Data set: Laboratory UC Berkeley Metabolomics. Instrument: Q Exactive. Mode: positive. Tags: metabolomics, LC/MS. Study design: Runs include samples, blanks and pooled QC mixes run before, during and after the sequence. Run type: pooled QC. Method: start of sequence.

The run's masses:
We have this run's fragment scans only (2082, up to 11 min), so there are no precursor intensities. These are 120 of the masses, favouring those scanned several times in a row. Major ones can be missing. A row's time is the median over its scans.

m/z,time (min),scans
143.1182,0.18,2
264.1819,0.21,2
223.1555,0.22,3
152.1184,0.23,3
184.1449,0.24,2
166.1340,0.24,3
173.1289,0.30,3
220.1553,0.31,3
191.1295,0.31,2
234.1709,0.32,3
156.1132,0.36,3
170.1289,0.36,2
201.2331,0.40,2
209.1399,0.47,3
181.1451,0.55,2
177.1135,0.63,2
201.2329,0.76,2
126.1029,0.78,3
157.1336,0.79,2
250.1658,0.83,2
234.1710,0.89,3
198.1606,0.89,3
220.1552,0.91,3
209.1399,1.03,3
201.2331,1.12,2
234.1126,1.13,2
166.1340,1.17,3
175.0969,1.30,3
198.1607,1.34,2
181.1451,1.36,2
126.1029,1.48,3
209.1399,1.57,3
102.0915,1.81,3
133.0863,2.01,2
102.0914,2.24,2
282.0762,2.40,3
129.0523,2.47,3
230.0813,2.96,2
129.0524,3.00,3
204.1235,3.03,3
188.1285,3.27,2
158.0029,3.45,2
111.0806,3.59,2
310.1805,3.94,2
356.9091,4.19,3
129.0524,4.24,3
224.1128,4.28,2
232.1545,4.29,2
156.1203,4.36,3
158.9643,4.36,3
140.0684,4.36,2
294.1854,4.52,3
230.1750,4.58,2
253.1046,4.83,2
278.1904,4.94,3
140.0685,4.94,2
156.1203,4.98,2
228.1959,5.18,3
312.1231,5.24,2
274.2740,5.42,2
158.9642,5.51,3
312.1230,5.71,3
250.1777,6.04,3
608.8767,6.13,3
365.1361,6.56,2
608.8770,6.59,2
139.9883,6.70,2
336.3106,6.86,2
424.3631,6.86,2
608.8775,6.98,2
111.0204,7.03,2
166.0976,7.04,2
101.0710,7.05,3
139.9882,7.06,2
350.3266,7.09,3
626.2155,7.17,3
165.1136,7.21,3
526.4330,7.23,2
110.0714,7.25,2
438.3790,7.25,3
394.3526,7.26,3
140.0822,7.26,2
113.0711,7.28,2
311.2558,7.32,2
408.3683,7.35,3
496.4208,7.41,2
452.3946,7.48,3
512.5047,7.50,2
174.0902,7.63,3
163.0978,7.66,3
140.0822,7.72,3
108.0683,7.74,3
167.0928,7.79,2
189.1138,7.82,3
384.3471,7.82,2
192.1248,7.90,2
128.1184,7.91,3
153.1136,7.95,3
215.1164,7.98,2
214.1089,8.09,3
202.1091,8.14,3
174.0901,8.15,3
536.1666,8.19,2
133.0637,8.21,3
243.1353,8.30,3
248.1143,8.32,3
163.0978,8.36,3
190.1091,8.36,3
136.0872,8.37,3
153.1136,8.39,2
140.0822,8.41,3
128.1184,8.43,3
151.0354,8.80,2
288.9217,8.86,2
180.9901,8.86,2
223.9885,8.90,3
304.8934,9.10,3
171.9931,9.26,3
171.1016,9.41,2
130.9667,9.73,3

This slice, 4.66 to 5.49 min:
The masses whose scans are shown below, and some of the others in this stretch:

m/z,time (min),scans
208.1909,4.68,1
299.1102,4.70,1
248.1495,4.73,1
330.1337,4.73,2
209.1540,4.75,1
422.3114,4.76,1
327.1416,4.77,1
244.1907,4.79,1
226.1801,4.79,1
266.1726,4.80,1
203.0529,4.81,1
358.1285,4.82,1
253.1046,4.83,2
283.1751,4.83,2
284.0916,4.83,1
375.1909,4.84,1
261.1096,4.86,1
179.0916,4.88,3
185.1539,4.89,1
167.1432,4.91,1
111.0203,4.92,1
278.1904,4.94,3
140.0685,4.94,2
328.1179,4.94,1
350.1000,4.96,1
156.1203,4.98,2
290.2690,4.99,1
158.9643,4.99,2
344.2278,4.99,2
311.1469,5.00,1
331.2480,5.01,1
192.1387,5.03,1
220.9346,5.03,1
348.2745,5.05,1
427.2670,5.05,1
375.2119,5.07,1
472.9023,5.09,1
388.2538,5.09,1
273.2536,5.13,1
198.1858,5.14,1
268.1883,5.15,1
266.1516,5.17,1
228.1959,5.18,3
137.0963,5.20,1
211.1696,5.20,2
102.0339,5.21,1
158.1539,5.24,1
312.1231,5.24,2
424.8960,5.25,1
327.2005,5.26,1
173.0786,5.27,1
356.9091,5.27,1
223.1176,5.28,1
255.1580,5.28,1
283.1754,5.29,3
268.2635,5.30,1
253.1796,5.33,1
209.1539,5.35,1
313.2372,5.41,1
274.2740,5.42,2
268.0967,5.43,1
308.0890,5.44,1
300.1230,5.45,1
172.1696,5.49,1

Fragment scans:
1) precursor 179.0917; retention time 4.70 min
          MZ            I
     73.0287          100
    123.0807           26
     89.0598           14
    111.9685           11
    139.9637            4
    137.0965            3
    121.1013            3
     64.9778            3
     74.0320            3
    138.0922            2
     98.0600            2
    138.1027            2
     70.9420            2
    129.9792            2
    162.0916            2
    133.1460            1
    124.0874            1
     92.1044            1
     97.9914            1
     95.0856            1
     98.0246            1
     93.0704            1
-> [M+H]+ of C7H14O5; best candidate, uncertain: 2-[2-(2-hydroxyethoxy)ethoxy]ethyl formate, O=COCCOCCOCCO. Estimated probability 0.51.
Structure candidates for C7H14O5 [M+H]+, most likely first: 2-[2-(2-hydroxyethoxy)ethoxy]ethyl formate, O=COCCOCCOCCO, p=0.51; other, p=0.49
Peak assignments: 89.0598: C4H9O2+; 73.0287: C3H5O2+

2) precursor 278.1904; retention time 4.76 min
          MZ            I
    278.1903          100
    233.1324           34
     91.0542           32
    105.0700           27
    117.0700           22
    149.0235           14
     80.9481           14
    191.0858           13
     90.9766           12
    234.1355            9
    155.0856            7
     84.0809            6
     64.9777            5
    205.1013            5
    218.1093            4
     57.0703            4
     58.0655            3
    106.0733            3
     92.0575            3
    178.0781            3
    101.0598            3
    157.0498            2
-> Composition C20H24N+; not identified further. Estimated probability 1.00.
Peak assignments: 278.1903: C20H24N+ precursor; 233.1324: C18H17+; 218.1093: C17H14+•; 205.1013: C16H13+; 191.0858: C15H11+; 155.0856: C12H11+; 117.0700: C9H9+; 105.0700: C8H9+; 91.0542: C7H7+; 84.0809: C5H10N+; 58.0655: C3H8N+; 57.0703: C4H9+

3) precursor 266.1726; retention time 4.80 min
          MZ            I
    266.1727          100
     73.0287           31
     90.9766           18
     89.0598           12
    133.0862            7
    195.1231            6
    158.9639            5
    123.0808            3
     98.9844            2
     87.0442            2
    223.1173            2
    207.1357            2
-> C13H25NNaO3+; most likely C13H25NO3 as [M+Na]+. No structure assigned. Estimated probability 0.92. Class: Fatty Acyls. This ion alone may not settle the call.
Peak assignments: 266.1727: C13H25NNaO3+ precursor; 207.1357: C11H20NaO2+; 123.0808: C8H11O+; 87.0442: C4H7O2+; 73.0287: C3H5O2+

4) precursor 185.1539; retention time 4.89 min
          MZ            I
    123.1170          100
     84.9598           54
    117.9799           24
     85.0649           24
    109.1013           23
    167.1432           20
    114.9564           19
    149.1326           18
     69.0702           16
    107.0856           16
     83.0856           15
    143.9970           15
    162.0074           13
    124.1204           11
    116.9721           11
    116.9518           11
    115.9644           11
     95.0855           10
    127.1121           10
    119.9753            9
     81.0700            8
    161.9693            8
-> C11H21O2+; most likely C11H20O2 as [M+H]+. No structure assigned. Estimated probability 0.91.
Peak assignments: 167.1432: C11H19O+; 149.1326: C11H17+; 127.1121: C8H15O+; 123.1170: C9H15+; 109.1013: C8H13+; 107.0856: C8H11+; 95.0855: C7H11+; 85.0649: C5H9O+; 83.0856: C6H11+; 81.0700: C6H9+; 69.0702: C5H9+

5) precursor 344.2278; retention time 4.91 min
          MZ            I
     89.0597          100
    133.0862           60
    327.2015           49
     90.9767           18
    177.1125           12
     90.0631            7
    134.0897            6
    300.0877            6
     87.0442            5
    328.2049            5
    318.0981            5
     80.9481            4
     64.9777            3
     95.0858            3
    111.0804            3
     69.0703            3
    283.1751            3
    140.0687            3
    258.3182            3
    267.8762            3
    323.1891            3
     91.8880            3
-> C14H30O8, seen as [M+NH4]+; assigned to heptaethylene glycol, OCCOCCOCCOCCOCCOCCOCCO. Estimated probability 0.93. Class: Organooxygen compounds.
Structure candidates for C14H30O8 [M+NH4]+, most likely first: heptaethylene glycol, OCCOCCOCCOCCOCCOCCOCCO, p=0.93; other, p=0.07
Peak assignments: 327.2015: C14H31O8+; 177.1125: C8H17O4+ (piece *CCOCCOCCOCCO); 133.0862: C6H13O3+ (piece *CCOCCOCCO); 89.0597: C4H9O2+ (piece *CCOCCO); 87.0442: C4H7O2+

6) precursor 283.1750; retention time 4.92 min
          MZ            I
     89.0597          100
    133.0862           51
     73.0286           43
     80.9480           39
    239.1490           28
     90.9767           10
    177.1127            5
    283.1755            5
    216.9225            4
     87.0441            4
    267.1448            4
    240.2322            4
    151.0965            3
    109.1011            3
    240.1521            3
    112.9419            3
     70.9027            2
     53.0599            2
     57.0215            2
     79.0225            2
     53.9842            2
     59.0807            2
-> [M+H]+ of C12H26O7; probably Hexaethylene glycol, OCCOCCOCCOCCOCCOCCO or a near isomer. Estimated probability 0.76. Class: Organooxygen compounds.
Structure candidates for C12H26O7 [M+H]+, most likely first: Hexaethylene glycol, OCCOCCOCCOCCOCCOCCO, p=0.45; other, p=0.55
Peak assignments: 283.1755: C12H27O7+ precursor; 239.1490: C10H23O6+; 177.1127: C8H17O4+; 133.0862: C6H13O3+; 89.0597: C4H9O2+; 87.0441: C4H7O2+; 73.0286: C3H5O2+

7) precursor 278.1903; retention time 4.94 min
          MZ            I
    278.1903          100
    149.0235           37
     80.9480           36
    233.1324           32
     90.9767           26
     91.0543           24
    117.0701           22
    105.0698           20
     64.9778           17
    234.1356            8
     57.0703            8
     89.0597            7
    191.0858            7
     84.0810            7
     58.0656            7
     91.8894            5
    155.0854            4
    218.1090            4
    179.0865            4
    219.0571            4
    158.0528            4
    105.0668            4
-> Composition C20H24N+; not identified further.

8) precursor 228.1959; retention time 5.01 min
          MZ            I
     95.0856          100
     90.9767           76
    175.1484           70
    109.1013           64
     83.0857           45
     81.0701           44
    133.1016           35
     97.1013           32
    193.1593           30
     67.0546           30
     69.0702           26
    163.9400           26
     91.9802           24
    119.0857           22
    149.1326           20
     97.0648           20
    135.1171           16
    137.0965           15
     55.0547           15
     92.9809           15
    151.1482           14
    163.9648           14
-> Composition C13H26NO2+; not identified further. Estimated probability 1.00.
Peak assignments: 193.1593: C13H21O+; 175.1484: C13H19+; 151.1482: C11H19+; 149.1326: C11H17+; 135.1171: C10H15+; 133.1016: C10H13+; 119.0857: C9H11+; 109.1013: C8H13+; 97.1013: C7H13+; 97.0648: C6H9O+; 95.0856: C7H11+; 83.0857: C6H11+; 81.0701: C6H9+; 69.0702: C5H9+; 67.0546: C5H7+; 55.0547: C4H7+

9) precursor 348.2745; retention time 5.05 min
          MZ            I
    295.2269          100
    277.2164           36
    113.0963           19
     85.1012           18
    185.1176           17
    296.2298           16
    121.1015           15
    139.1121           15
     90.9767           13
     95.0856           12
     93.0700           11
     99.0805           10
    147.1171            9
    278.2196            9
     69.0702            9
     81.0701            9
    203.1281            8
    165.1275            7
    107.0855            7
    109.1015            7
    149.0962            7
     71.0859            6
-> Tentatively the lipid FA 18:1;O3 (C18H34O5, [M+NH4]+). Estimated probability 0.56.
Peak assignments: 295.2269: C18H31O3+; 277.2164: C18H29O2+; 203.1281: C10H19O4+; 185.1176: C10H17O3+; 165.1275: C11H17O+; 149.0962: C10H13O+; 147.1171: C11H15+; 139.1121: C9H15O+; 121.1015: C9H13+; 113.0963: C7H13O+; 109.1015: C8H13+; 107.0855: C8H11+; 99.0805: C6H11O+; 95.0856: C7H11+; 93.0700: C7H9+; 85.1012: C6H13+; 81.0701: C6H9+; 71.0859: C5H11+; 69.0702: C5H9+

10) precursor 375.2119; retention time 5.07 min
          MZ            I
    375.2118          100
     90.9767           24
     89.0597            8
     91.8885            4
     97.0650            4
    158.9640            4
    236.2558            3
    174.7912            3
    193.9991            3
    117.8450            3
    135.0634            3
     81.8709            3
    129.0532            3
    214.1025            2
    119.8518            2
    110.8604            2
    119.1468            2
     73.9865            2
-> Elutes with scan 9, and the two masses fit one molecule, C18H34O5, as [M+NH4]+ there and [M+2Na-H]+ here. From this scan alone: By mass alone: 97.0650 C6H9O+, 89.0597 C4H9O2+. Possible markers: 89.0597 (polyethylene glycol unit).

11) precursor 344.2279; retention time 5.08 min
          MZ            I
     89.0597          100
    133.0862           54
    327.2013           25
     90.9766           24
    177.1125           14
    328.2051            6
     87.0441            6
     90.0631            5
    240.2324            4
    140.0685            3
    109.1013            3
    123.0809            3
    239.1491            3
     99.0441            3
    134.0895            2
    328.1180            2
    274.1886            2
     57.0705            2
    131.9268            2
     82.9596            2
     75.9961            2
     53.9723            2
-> C14H30O8, seen as [M+NH4]+; assigned to heptaethylene glycol, OCCOCCOCCOCCOCCOCCOCCO. Estimated probability 0.94. Class: Organooxygen compounds.
Structure candidates for C14H30O8 [M+NH4]+, most likely first: heptaethylene glycol, OCCOCCOCCOCCOCCOCCOCCO, p=0.94; other, p=0.06
Peak assignments: 327.2013: C14H31O8+; 177.1125: C8H17O4+ (piece *CCOCCOCCOCCO); 133.0862: C6H13O3+ (piece *CCOCCOCCO); 89.0597: C4H9O2+ (piece *CCOCCO); 87.0441: C4H7O2+

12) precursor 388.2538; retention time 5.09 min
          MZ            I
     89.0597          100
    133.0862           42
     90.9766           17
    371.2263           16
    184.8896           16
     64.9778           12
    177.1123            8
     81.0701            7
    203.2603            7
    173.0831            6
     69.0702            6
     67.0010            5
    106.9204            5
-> Likely Octaethylene glycol, OCCOCCOCCOCCOCCOCCOCCOCCO (C16H34O9, [M+NH4]+). Estimated probability 0.88. Class: Organooxygen compounds.
Structure candidates for C16H34O9 [M+NH4]+, most likely first: Octaethylene glycol, OCCOCCOCCOCCOCCOCCOCCOCCO, p=0.88; other, p=0.12
Peak assignments: 177.1123: C8H17O4+ (piece *CCOCCOCCOCCO); 133.0862: C6H13O3+ (piece *CCOCCOCCO); 89.0597: C4H9O2+ (piece *CCOCCO); 81.0701: C6H9+; 69.0702: C5H9+

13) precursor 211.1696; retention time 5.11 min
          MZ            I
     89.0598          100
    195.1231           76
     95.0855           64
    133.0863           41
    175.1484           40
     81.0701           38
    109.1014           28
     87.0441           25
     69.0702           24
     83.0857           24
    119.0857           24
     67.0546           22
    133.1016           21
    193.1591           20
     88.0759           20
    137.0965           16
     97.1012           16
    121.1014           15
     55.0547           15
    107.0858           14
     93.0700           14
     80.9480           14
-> C13H23O2+; most likely C13H22O2 as [M+H]+. No structure assigned. Estimated probability 0.96.
Peak assignments: 193.1591: C13H21O+; 175.1484: C13H19+; 137.0965: C9H13O+; 133.1016: C10H13+; 121.1014: C9H13+; 109.1014: C8H13+; 107.0858: C8H11+; 97.1012: C7H13+; 95.0855: C7H11+; 93.0700: C7H9+; 87.0441: C4H7O2+; 83.0857: C6H11+; 81.0701: C6H9+; 69.0702: C5H9+; 67.0546: C5H7+; 55.0547: C4H7+

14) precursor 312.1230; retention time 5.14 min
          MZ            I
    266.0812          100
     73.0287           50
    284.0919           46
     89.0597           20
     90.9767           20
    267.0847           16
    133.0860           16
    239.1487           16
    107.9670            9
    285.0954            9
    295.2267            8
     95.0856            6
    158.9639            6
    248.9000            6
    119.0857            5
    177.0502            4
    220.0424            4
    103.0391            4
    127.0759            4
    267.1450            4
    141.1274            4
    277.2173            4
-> C18H18NO4+; most likely C18H17NO4 as [M+H]+. No structure assigned. Estimated probability 0.92.
Peak assignments: 284.0919: C16H14NO4+; 266.0812: C16H12NO3+; 119.0857: C9H11+; 95.0856: C7H11+; 73.0287: C3H5O2+

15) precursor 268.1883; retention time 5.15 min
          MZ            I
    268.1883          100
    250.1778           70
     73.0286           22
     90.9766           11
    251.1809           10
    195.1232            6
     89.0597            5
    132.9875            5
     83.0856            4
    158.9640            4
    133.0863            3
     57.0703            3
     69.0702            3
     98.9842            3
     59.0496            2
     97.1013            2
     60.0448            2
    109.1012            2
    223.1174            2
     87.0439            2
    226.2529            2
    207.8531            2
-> Neutral losses: H2O to 250.1778. By mass alone: 89.0597 C4H9O2+, 83.0856 C6H11+, 73.0286 C3H5O2+. Candidate ion formulas, none certain: C13H27NNaO3+ 0.29.

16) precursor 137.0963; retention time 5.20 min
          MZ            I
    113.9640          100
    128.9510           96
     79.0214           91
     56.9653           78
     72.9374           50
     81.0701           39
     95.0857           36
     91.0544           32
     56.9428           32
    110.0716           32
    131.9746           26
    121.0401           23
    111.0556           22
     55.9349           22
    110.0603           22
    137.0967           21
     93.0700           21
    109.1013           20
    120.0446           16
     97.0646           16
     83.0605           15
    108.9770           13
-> C9H13O+; most likely C9H12O as [M+H]+. No structure assigned. Some main peaks are unassigned, so the spectrum may be mixed.

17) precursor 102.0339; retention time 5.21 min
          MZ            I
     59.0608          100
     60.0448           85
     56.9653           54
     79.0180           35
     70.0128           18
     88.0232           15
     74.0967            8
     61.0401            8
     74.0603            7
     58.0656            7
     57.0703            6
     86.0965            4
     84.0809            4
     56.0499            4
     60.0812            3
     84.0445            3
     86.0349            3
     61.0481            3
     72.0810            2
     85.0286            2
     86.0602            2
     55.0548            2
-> Not annotated.

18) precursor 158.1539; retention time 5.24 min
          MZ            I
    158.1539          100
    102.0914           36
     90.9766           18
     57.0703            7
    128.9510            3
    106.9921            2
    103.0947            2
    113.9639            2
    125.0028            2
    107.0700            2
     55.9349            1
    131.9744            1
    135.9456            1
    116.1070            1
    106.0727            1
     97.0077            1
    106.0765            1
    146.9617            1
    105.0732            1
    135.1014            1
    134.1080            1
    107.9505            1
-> C9H20NO+; most likely C9H19NO as [M+H]+. No structure assigned. Estimated probability 0.92.
Peak assignments: 158.1539: C9H20NO+ precursor; 102.0914: C5H12NO+; 57.0703: C4H9+

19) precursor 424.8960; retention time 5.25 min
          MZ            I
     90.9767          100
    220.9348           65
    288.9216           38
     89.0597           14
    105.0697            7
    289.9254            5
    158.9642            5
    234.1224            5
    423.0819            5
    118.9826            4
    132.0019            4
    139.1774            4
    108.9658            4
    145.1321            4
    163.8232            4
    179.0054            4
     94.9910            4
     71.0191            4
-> By mass alone: 105.0697 C8H9+, 89.0597 C4H9O2+.

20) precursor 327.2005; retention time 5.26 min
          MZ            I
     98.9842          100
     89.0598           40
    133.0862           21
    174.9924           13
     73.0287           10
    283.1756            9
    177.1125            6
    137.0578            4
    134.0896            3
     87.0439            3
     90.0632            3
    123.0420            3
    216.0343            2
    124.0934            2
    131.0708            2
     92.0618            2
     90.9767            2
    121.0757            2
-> Composition C14H31O8+; not identified further. Some main peaks are unassigned, so the spectrum may be mixed.

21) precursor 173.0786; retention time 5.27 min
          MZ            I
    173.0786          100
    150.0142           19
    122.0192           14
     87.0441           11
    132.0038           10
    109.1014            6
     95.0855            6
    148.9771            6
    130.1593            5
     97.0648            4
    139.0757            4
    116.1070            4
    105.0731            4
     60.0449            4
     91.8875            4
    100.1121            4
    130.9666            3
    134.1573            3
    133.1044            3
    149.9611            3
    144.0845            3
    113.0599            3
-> Composition C6H14NaO4+; not identified further. This ion alone may not settle the call.

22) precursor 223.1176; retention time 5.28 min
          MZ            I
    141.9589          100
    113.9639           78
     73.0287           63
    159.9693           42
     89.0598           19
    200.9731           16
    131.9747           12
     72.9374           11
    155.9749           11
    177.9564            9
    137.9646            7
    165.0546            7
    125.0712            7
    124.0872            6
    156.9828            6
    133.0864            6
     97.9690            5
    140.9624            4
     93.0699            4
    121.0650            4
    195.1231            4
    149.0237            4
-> Ion formula probably C9H19O6+. Some main peaks are unassigned, so the spectrum may be mixed.

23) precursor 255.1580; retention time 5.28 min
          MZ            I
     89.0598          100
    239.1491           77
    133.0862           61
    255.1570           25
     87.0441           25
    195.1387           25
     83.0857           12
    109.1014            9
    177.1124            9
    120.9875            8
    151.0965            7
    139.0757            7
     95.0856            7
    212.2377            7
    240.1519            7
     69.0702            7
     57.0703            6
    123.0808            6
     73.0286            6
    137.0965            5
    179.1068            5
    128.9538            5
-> C14H23O4+; most likely C14H22O4 as [M+H]+. No structure assigned. Estimated probability 0.91.
Peak assignments: 255.1570: C14H23O4+ precursor; 195.1387: C12H19O2+; 179.1068: C11H15O2+; 151.0965: C6H15O4+; 139.0757: C8H11O2+; 137.0965: C9H13O+; 123.0808: C8H11O+; 109.1014: C8H13+; 95.0856: C7H11+; 87.0441: C4H7O2+; 83.0857: C6H11+; 73.0286: C3H5O2+; 69.0702: C5H9+; 57.0703: C4H9+

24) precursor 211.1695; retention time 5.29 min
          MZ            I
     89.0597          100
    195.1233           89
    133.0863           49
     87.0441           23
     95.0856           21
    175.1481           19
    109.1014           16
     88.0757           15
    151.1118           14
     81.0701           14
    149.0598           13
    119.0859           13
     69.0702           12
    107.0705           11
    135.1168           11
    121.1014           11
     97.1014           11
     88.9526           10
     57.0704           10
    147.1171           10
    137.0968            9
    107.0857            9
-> C13H23O2+; most likely C13H22O2 as [M+H]+. No structure assigned. Estimated probability 0.97.
Peak assignments: 175.1481: C13H19+; 151.1118: C10H15O+; 147.1171: C11H15+; 137.0968: C9H13O+; 135.1168: C10H15+; 121.1014: C9H13+; 109.1014: C8H13+; 107.0857: C8H11+; 97.1014: C7H13+; 95.0856: C7H11+; 87.0441: C4H7O2+; 81.0701: C6H9+; 69.0702: C5H9+; 57.0704: C4H9+

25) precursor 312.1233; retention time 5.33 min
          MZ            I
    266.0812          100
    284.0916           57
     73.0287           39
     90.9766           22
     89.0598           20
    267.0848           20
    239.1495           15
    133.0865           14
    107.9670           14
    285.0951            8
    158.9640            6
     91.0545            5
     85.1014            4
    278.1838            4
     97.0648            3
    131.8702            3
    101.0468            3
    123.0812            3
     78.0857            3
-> C18H18NO4+; most likely C18H17NO4 as [M+H]+. No structure assigned. Estimated probability 0.94.
Peak assignments: 284.0916: C16H14NO4+; 266.0812: C16H12NO3+; 91.0545: C7H7+; 73.0287: C3H5O2+

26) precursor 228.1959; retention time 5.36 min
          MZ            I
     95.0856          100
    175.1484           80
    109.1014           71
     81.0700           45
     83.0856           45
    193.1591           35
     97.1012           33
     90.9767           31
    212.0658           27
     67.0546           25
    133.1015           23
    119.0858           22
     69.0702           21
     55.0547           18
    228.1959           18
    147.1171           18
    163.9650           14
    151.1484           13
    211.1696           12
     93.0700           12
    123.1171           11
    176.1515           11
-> This mass peaks at the same time as that of scan 13, and together they fit one molecule, C13H22O2, as [M+H]+ there and [M+NH4]+ here. That would make the ion C13H26NO2+.
Peak assignments: 228.1959: C13H26NO2+ precursor; 211.1696: C13H23O2+; 193.1591: C13H21O+; 175.1484: C13H19+; 151.1484: C11H19+; 147.1171: C11H15+; 133.1015: C10H13+; 123.1171: C9H15+; 119.0858: C9H11+; 109.1014: C8H13+; 97.1012: C7H13+; 95.0856: C7H11+; 93.0700: C7H9+; 83.0856: C6H11+; 81.0700: C6H9+; 69.0702: C5H9+; 67.0546: C5H7+; 55.0547: C4H7+

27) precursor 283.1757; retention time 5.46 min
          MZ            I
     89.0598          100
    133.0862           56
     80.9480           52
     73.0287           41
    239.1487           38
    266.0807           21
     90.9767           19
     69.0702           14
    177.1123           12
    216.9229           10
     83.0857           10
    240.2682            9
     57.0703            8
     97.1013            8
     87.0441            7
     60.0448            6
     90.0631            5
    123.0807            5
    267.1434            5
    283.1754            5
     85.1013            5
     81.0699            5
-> [M+H]+ of C12H26O7; probably Hexaethylene glycol, OCCOCCOCCOCCOCCOCCO or a near isomer. Estimated probability 0.73. Class: Organooxygen compounds.
Structure candidates for C12H26O7 [M+H]+, most likely first: Hexaethylene glycol, OCCOCCOCCOCCOCCOCCO, p=0.43; other, p=0.57
Peak assignments: 283.1754: C12H27O7+ precursor; 267.1434: C11H23O7+; 239.1487: C10H23O6+; 177.1123: C8H17O4+; 133.0862: C6H13O3+; 123.0807: C8H11O+; 97.1013: C7H13+; 89.0598: C4H9O2+; 87.0441: C4H7O2+; 85.1013: C6H13+; 83.0857: C6H11+; 81.0699: C6H9+; 73.0287: C3H5O2+; 69.0702: C5H9+; 57.0703: C4H9+

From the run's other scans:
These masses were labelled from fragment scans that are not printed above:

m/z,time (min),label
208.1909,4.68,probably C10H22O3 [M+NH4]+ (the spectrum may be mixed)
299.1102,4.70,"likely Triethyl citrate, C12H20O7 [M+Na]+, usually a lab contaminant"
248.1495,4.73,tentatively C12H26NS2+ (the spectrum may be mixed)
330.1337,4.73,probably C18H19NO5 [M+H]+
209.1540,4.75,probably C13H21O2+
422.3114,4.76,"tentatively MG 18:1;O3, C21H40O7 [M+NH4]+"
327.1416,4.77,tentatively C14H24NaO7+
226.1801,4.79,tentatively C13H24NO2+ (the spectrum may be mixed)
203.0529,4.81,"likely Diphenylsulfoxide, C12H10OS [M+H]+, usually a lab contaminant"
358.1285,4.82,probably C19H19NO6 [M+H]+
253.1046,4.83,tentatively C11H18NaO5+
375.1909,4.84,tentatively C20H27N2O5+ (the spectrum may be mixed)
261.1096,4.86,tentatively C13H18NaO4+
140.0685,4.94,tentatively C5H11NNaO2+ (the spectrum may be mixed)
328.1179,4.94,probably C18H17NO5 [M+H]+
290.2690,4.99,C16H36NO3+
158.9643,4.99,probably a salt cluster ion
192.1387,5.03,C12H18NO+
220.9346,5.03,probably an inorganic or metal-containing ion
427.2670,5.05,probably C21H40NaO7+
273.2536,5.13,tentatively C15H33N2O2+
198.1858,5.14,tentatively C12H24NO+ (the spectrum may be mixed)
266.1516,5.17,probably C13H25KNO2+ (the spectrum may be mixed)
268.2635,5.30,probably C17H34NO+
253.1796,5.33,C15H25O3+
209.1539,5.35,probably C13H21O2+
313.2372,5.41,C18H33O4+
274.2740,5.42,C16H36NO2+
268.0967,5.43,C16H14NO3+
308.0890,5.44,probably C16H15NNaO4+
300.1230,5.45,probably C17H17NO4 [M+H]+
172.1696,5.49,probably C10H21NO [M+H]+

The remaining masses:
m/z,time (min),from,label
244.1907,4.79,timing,probably [M+H]+ of the molecule that gives 266.1726 (C13H25NO3)
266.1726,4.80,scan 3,probably C13H25NO3 [M+Na]+
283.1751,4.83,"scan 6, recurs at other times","likely Hexaethylene glycol or an isomer, C12H26O7 [M+H]+, usually a lab contaminant (perhaps background, or a peak's tail)"
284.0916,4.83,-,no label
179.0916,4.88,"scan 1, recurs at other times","tentatively 2-[2-(2-hydroxyethoxy)ethoxy]ethyl formate, C7H14O5 [M+H]+, usually a lab contaminant (perhaps background, or a peak's tail)"
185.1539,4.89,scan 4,probably C11H20O2 [M+H]+
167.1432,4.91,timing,probably [M+H-H2O]+ of the molecule that gives 185.1539 (C11H20O2)
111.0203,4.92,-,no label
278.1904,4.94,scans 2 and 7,C20H24N+
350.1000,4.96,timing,probably [M+Na]+ of the molecule that gives 328.1179 (C18H17NO5)
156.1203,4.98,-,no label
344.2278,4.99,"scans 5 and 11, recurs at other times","heptaethylene glycol, C14H30O8 [M+NH4]+, usually a lab contaminant (perhaps background, or a peak's tail)"
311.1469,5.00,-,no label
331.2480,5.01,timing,probably [M+H]+ of the molecule that gives 348.2745 (tentatively FA 18:1;O3)
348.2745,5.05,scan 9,"tentatively FA 18:1;O3, C18H34O5 [M+NH4]+"
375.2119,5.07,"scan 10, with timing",probably [M+2Na-H]+ of the molecule that gives 348.2745 (tentatively FA 18:1;O3)
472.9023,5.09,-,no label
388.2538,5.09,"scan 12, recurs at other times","likely Octaethylene glycol, C16H34O9 [M+NH4]+, usually a lab contaminant (perhaps background, or a peak's tail)"
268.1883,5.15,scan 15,no label
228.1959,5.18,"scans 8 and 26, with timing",probably [M+NH4]+ of the molecule that gives 211.1696 (C13H22O2)
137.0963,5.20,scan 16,probably C9H12O [M+H]+ (the spectrum may be mixed)
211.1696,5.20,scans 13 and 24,probably C13H22O2 [M+H]+
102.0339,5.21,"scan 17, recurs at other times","no label (perhaps background, or a peak's tail)"
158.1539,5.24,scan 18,probably C9H19NO [M+H]+
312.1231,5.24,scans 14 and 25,probably C18H17NO4 [M+H]+
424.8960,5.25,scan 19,no label
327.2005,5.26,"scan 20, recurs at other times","probably C14H31O8+ (the spectrum may be mixed) (perhaps background, or a peak's tail)"
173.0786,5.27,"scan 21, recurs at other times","probably C6H14NaO4+ (perhaps background, or a peak's tail)"
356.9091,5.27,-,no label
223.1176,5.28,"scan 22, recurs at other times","tentatively C9H19O6+ (the spectrum may be mixed) (perhaps background, or a peak's tail)"
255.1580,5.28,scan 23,probably C14H22O4 [M+H]+
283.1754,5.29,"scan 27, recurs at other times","likely Hexaethylene glycol or an isomer, C12H26O7 [M+H]+, usually a lab contaminant (perhaps background, or a peak's tail)"

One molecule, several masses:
- At 4.80 min, 2 masses probably come from one molecule, C13H25NO3: 266.1726 [M+Na]+ and 244.1907 [M+H]+.
- At 4.89 min, 2 masses probably come from one molecule, C11H20O2: 185.1539 [M+H]+ and 167.1432 [M+H-H2O]+.
- At 4.94 min, 2 masses probably come from one molecule, C18H17NO5: 328.1179 [M+H]+ and 350.1000 [M+Na]+.
- At 5.05 min, 3 masses probably come from one molecule, tentatively FA 18:1;O3 (C18H34O5): 348.2745 [M+NH4]+, 331.2480 [M+H]+ and 375.2119 [M+2Na-H]+.
- At 5.20 min, 2 masses probably come from one molecule, C13H22O2: 211.1696 [M+H]+ and 228.1959 [M+NH4]+.